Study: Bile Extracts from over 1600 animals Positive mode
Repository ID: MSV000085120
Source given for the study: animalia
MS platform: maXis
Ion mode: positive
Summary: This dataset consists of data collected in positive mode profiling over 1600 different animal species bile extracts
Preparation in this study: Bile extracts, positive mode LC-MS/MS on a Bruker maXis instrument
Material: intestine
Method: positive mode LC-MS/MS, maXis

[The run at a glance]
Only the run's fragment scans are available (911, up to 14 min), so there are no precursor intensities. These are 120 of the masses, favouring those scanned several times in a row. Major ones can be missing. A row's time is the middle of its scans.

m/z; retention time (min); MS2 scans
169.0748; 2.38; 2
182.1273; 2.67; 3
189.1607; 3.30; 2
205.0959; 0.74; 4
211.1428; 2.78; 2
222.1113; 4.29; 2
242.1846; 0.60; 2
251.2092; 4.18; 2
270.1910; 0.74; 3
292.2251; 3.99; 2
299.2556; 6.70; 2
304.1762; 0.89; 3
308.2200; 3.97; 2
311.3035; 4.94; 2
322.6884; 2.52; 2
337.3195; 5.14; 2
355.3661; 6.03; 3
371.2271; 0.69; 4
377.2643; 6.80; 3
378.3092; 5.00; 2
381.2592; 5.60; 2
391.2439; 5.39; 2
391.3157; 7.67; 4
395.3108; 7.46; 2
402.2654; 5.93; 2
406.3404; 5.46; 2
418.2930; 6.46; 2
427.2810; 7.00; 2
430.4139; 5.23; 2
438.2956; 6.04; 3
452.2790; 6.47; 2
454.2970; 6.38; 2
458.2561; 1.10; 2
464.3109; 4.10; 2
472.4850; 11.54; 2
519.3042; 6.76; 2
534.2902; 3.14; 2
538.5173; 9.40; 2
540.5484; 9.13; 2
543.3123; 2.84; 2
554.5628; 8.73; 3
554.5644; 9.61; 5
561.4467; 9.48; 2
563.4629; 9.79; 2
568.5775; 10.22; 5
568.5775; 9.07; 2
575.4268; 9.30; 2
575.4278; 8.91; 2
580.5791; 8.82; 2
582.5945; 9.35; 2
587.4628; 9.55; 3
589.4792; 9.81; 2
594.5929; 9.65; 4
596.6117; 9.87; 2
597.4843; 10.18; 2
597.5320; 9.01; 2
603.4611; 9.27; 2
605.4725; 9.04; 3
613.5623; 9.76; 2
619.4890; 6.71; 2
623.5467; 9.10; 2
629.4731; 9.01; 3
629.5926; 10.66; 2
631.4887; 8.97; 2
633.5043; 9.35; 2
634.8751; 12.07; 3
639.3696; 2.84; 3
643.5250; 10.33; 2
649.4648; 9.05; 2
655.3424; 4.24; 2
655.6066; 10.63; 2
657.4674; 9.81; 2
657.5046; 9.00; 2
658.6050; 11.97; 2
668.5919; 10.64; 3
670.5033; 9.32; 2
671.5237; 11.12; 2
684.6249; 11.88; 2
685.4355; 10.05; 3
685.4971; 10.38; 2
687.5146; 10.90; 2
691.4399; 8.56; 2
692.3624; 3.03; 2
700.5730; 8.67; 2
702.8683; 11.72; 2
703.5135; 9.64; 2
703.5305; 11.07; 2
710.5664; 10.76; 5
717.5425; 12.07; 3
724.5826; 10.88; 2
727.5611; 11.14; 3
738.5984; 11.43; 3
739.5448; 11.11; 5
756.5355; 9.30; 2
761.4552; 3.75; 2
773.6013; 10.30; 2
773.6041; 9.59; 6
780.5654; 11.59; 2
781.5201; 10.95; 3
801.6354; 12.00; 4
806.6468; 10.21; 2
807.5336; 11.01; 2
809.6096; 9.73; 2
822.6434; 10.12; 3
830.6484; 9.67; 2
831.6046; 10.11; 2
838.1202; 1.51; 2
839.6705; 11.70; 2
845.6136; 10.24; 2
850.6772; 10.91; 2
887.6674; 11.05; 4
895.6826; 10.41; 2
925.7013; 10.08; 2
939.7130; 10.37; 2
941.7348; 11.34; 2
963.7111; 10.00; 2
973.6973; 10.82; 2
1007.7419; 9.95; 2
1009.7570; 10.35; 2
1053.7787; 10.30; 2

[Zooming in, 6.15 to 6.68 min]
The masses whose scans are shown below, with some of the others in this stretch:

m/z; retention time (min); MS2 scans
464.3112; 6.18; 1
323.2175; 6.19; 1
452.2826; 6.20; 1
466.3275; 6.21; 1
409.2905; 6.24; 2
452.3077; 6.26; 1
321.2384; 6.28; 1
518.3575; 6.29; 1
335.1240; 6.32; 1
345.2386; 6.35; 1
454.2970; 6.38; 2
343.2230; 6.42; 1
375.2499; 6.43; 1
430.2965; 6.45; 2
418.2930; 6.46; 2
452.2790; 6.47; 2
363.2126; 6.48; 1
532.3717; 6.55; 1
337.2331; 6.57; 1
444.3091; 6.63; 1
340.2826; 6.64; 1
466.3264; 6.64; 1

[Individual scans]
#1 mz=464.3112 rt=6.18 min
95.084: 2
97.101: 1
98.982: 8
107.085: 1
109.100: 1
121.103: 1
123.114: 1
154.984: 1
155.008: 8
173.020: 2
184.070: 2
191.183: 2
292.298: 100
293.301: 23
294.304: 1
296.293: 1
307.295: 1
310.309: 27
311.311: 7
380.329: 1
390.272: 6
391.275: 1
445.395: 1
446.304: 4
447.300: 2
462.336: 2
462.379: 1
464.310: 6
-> C23H47NO6P+; most likely C23H46NO6P as [M+H]+. No structure assigned.
Peaks: 155.008 C3H8O5P+ | 292.298 C20H38N+ | 310.309 C20H40NO+ | 390.272 C20H41NO4P+ | 464.310 precursor
Candidates for C23H46NO6P [M+H]+, with the chance of each: 0.14 CCCCCC=CCC=CCCCCCCCCNCCOP(=O)(O)OCC(O)CO (in silico) | 0.86 something else

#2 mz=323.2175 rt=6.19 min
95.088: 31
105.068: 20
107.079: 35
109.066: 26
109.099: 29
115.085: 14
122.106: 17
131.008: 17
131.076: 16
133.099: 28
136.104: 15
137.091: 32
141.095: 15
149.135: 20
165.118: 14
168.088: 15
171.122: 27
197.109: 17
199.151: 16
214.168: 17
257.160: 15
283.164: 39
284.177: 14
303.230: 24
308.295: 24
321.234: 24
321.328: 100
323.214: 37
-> Small ions: 115.085 C5H11N2O+. No confident formula. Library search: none.

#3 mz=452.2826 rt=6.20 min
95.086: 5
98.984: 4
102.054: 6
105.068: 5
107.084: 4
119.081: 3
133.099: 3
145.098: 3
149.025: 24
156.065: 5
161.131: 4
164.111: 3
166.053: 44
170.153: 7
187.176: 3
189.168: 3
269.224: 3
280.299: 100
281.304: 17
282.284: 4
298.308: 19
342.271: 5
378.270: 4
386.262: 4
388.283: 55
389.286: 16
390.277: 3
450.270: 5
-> Small ions: 102.054 C4H8NO2+. Ranked ion formulas (unconfirmed): C25H42NO4S+ 0.15. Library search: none.

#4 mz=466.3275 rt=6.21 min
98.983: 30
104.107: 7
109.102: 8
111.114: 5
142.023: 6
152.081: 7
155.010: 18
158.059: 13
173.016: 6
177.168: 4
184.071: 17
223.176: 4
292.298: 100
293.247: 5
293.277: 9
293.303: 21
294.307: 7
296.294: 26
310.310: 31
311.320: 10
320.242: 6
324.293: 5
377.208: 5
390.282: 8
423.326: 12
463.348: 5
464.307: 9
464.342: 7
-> Probably LPE O-18:1, C23H48NO6P, as [M+H]+.
Peaks: 98.983 H4O4P+ | 104.107 C5H14NO+ | 155.010 C3H8O5P+ | 158.059 C10H8NO+ | 184.071 C5H15NO4P+ | 292.298 C20H38N+ | 296.294 C19H38NO+ | 310.310 C20H40NO+

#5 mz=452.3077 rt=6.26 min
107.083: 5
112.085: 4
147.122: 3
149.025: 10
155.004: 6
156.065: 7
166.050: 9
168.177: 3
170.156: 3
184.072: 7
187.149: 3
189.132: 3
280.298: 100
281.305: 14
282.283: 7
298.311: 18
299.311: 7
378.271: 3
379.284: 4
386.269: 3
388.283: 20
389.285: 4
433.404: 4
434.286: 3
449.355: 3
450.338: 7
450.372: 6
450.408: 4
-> Ion formula probably C22H47NO6P+. A better scan would help confirm this.
Peaks: 156.065 C7H10NO3+ | 166.050 C8H8NO3+ | 184.072 C5H15NO4P+ | 280.298 C19H38N+

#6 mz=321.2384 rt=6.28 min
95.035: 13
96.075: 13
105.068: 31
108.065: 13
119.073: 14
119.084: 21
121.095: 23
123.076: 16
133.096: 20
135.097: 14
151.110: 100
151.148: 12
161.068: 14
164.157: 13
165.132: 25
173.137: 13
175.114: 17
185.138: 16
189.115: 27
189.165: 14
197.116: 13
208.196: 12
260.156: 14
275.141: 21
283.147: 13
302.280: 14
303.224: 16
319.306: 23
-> Ion formula probably C20H33O3+. A better scan would help confirm this. Much of the strong signal is not assigned to this ion.

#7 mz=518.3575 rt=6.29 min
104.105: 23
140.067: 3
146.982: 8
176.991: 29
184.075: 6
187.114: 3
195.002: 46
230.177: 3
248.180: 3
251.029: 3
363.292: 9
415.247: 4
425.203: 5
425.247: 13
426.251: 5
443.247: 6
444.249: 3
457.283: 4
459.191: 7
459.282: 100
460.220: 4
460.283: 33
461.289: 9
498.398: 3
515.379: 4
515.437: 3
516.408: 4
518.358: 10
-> Ion formula probably C25H54NNaO6P+. Class: Glycerophospholipids.
Peaks: 104.105 C5H14NO+ | 146.982 C4H4O4P+ | 176.991 C3H7NaO5P+ | 195.002 C3H9NaO6P+ | 459.282 C22H45NaO6P+ | 518.358 precursor

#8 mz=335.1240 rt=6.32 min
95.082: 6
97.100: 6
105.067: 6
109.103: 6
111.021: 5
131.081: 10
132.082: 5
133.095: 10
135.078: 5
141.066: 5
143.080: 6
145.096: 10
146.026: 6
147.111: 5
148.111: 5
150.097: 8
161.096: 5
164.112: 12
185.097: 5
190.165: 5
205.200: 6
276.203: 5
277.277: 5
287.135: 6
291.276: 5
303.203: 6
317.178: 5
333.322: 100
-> Composition C19H20NaO4+; not identified further. Another ion of the same compound would help confirm this. Much of the strong signal is not assigned to this ion.

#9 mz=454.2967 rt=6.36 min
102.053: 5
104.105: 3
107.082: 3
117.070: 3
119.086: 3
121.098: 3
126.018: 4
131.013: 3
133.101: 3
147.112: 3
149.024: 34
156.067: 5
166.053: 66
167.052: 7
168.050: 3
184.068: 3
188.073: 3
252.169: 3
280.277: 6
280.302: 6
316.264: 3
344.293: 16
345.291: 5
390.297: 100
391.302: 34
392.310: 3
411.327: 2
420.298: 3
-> C25H44NO4S+; most likely C25H43NO4S as [M+H]+. No structure assigned. Class: Carboxylic acids and derivatives.
Peaks: 102.053 C4H8NO2+ | 166.053 C5H12NO3S+ | 167.052 C9H11OS+ | 390.297 C24H40NO3+

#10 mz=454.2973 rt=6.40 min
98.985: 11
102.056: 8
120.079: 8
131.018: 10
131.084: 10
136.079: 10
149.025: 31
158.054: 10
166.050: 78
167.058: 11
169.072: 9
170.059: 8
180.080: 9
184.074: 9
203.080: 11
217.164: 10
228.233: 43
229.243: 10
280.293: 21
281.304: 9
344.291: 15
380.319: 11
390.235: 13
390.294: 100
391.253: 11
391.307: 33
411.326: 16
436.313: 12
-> Ion formula probably C25H44NO4S+.

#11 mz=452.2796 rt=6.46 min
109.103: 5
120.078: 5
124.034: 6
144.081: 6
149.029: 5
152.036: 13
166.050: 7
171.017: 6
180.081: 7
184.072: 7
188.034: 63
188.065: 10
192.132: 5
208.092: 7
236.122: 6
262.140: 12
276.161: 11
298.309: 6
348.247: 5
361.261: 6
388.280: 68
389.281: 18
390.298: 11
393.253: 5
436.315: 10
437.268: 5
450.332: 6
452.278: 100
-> C23H43NNaO4S+; most likely C23H43NO4S as [M+Na]+. No structure assigned. A better scan would help confirm this.
Peaks: 120.078 C6H11NNa+ | 144.081 C10H10N+ | 152.036 C4H10NO3S+ | 208.092 C9H15NNaO3+ | 262.140 C13H21NNaO3+ | 276.161 C13H26NO3S+ | 298.309 C19H40NO+ | 348.247 C19H35NNaO3+ | 388.280 C22H39NNaO3+ | 390.298 C22H41NNaO3+ | 452.278 precursor

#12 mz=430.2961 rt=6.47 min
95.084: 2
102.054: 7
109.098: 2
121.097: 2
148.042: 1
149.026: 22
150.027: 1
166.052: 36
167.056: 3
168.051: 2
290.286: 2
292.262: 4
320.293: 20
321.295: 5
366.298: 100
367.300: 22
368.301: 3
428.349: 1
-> Elutes with scan 11, and the two masses fit one molecule, C23H43NO4S, as [M+Na]+ there and [M+H]+ here. So this ion is probably C23H44NO4S+.
Peaks: 102.054 C4H8NO2+ | 149.026 C5H9O3S+ | 166.052 C5H12NO3S+ | 320.293 C21H38NO+ | 366.298 C22H40NO3+

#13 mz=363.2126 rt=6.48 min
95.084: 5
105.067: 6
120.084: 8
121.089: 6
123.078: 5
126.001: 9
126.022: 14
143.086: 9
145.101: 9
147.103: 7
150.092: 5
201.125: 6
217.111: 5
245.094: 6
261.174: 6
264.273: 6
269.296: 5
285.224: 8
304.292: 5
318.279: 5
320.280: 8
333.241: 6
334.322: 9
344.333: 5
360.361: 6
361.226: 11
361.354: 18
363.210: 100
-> Composition C19H32NaO5+; not identified further. Another ion of the same compound would help confirm this.

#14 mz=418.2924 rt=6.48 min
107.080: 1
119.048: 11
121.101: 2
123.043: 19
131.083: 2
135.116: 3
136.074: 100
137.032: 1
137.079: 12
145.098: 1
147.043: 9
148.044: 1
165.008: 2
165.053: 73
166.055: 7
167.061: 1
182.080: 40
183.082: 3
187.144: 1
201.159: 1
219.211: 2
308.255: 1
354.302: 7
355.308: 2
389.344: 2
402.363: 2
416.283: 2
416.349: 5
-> C25H40NO4+; most likely C25H39NO4 as [M+H]+. No structure assigned. Class: Carboxylic acids and derivatives.
Peaks: 119.048 C8H7O+ | 123.043 C7H7O2+ | 136.074 C8H10NO+ | 147.043 C9H7O2+ | 165.053 C9H9O3+ | 182.080 C9H12NO3+

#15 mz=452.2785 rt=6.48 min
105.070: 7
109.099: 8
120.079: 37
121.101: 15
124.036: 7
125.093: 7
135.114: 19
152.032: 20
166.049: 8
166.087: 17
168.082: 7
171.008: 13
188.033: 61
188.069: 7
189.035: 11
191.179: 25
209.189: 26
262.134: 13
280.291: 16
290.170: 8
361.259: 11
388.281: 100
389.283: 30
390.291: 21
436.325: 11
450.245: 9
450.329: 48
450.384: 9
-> Small ions: 121.101 C9H13+, 105.070 C8H9+. No confident formula. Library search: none.

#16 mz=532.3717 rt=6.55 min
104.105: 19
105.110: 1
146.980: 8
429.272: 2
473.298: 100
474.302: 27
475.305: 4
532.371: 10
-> LPC O-18:0, C26H56NO6P, [M+Na]+ (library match).
Peaks: 104.105 C5H14NO+ | 146.980 C2H5NaO4P+ | 429.272 C21H43NaO5P+ | 473.298 C23H47NaO6P+ | 532.371 precursor

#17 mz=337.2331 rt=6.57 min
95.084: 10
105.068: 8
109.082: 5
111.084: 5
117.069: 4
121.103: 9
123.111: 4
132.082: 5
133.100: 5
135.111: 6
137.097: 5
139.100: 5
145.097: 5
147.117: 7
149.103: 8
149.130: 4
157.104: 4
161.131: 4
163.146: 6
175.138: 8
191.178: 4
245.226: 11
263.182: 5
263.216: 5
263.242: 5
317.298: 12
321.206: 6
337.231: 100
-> Ion formula probably C18H34NaO4+. Another ion of the same compound would help confirm this.

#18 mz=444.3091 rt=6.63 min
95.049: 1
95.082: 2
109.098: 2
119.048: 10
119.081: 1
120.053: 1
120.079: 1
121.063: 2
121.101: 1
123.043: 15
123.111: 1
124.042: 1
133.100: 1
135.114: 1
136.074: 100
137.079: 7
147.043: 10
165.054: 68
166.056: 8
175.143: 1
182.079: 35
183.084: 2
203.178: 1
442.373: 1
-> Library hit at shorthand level: FA 18:2 amide of tyrosine | C27H41NO4 | [M+H]+. The chain is known only by its carbons and double bonds.
Peaks: 95.049 C6H7O+ | 119.048 C8H7O+ | 121.063 C8H9O+ | 121.101 C9H13+ | 123.043 C7H7O2+ | 133.100 C10H13+ | 136.074 C8H10NO+ | 147.043 C9H7O2+ | 165.054 C9H9O3+ | 182.079 C9H12NO3+

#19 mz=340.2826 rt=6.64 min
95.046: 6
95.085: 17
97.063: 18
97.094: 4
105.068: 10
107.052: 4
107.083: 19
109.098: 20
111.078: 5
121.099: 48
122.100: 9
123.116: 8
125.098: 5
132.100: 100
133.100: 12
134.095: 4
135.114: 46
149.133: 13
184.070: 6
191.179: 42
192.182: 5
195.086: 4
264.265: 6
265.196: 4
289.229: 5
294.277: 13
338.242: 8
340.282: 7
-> Tentatively the lipid FA 14:1 amide of leucine (C20H37NO3, [M+H]+).
Peaks: 95.085 C7H11+ | 97.063 C6H9O+ | 105.068 C8H9+ | 121.099 C9H13+ | 123.116 C9H15+ | 132.100 C6H14NO2+ | 133.100 C10H13+ | 134.095 C9H12N+ | 191.179 C14H23+ | 264.265 C18H34N+ | 294.277 C19H36NO+ | 340.282 precursor

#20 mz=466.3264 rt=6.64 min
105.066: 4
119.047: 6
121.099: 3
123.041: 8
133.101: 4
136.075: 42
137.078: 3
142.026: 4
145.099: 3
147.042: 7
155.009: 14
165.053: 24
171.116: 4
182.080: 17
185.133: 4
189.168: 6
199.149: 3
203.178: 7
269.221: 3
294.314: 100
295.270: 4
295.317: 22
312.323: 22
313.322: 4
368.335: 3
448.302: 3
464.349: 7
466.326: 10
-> C23H49NO6P+; most likely C23H48NO6P as [M+H]+. No structure assigned. Class: Glycerophospholipids.
Peaks: 133.101 C10H13+ | 136.075 C8H10NO+ | 147.042 C9H7O2+ | 155.009 C3H8O5P+ | 165.053 C9H9O3+ | 182.080 C9H12NO3+ | 185.133 C14H17+ | 203.178 C15H23+ | 294.314 C20H40N+ | 312.323 C20H42NO+ | 466.326 precursor

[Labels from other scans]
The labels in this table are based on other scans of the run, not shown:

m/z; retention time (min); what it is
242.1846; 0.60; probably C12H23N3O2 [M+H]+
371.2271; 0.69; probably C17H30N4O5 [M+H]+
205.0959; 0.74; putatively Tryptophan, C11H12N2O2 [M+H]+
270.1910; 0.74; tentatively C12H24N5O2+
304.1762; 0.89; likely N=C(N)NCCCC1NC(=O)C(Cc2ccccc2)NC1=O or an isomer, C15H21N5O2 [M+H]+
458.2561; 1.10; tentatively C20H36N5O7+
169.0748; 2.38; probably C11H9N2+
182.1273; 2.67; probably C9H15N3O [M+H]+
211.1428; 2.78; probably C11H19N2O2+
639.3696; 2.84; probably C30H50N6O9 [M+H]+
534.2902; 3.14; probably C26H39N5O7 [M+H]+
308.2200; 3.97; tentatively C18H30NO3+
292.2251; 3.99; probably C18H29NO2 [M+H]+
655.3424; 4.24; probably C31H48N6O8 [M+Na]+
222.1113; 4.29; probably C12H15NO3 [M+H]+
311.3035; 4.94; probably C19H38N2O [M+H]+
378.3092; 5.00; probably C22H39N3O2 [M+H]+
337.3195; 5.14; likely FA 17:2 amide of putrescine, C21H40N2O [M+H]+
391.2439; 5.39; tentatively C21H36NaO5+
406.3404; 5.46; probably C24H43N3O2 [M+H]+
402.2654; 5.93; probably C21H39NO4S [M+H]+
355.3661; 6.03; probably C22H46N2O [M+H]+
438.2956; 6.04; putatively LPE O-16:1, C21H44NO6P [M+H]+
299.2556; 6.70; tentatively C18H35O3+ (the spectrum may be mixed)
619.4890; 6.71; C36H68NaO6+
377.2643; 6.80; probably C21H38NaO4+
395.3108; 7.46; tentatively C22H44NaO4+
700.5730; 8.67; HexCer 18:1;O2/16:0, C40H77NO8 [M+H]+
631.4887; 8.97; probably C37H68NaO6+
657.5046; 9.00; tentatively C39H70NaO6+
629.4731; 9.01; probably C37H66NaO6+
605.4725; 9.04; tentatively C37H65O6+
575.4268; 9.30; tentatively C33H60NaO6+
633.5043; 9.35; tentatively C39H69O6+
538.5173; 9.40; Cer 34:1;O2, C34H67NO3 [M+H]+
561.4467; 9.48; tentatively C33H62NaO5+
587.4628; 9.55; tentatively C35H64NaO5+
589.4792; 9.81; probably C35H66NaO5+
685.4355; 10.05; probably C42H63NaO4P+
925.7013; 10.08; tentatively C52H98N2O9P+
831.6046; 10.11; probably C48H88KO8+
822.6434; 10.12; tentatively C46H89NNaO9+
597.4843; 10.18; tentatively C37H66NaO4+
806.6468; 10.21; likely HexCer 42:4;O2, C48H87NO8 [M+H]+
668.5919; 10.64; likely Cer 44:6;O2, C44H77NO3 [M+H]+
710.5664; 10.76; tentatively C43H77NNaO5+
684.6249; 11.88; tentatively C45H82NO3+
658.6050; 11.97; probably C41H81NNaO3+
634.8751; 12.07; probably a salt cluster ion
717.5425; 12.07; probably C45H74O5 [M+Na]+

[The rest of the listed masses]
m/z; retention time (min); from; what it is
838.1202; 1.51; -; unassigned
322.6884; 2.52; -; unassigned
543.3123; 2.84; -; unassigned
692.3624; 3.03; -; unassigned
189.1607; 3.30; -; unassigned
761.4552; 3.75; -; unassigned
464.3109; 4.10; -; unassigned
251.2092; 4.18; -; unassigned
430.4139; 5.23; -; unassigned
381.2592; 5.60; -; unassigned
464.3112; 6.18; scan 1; probably C23H46NO6P [M+H]+
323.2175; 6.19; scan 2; unassigned
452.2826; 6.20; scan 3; unassigned
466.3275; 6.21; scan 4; likely LPE O-18:1, C23H48NO6P [M+H]+
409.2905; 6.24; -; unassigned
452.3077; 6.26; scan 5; tentatively C22H47NO6P+
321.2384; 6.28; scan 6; tentatively C20H33O3+ (the spectrum may be mixed)
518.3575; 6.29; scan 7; tentatively C25H54NNaO6P+
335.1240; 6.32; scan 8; probably C19H20NaO4+ (the spectrum may be mixed)
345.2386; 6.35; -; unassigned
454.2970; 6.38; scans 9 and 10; probably C25H43NO4S [M+H]+
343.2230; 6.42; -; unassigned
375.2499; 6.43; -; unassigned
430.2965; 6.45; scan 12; probably C23H43NO4S [M+H]+
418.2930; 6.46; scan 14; probably C25H39NO4 [M+H]+
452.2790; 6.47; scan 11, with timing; probably [M+Na]+ of the molecule that gives 430.2965 (C23H43NO4S)
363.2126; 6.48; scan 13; probably C19H32NaO5+
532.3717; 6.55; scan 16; putatively LPC O-18:0, C26H56NO6P [M+Na]+
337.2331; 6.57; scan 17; tentatively C18H34NaO4+
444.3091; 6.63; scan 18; putatively FA 18:2 amide of tyrosine, C27H41NO4 [M+H]+
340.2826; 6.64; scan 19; tentatively FA 14:1 amide of leucine, C20H37NO3 [M+H]+
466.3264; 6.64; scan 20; probably C23H48NO6P [M+H]+
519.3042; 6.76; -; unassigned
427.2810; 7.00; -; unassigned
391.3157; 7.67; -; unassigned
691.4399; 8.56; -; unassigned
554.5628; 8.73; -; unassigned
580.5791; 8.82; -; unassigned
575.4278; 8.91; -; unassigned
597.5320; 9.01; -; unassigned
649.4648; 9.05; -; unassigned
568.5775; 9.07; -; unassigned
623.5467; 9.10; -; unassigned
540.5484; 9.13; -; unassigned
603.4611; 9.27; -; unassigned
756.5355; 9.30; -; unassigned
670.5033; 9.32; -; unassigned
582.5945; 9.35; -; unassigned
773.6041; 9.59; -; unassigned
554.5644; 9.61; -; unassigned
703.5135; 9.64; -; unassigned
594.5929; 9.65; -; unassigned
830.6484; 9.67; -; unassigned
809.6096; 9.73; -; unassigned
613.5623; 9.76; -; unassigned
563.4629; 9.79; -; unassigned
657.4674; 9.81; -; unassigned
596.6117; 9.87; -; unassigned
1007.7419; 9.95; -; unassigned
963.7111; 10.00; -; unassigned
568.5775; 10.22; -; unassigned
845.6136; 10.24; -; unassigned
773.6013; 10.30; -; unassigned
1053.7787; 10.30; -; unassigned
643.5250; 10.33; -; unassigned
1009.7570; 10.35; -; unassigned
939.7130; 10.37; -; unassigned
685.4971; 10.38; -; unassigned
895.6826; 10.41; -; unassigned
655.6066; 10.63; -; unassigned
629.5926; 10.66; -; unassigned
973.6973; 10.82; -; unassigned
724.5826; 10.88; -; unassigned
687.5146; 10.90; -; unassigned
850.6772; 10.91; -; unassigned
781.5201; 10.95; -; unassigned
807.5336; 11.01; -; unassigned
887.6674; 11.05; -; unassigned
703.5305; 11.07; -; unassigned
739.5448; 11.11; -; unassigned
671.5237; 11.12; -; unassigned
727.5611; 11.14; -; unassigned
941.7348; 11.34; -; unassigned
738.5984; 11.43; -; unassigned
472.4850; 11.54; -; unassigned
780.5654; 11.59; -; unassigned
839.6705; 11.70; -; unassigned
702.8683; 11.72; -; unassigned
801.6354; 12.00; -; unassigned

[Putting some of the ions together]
- At 6.45 min, 2 masses probably come from one molecule, C23H43NO4S: 430.2965 [M+H]+ and 452.2790 [M+Na]+.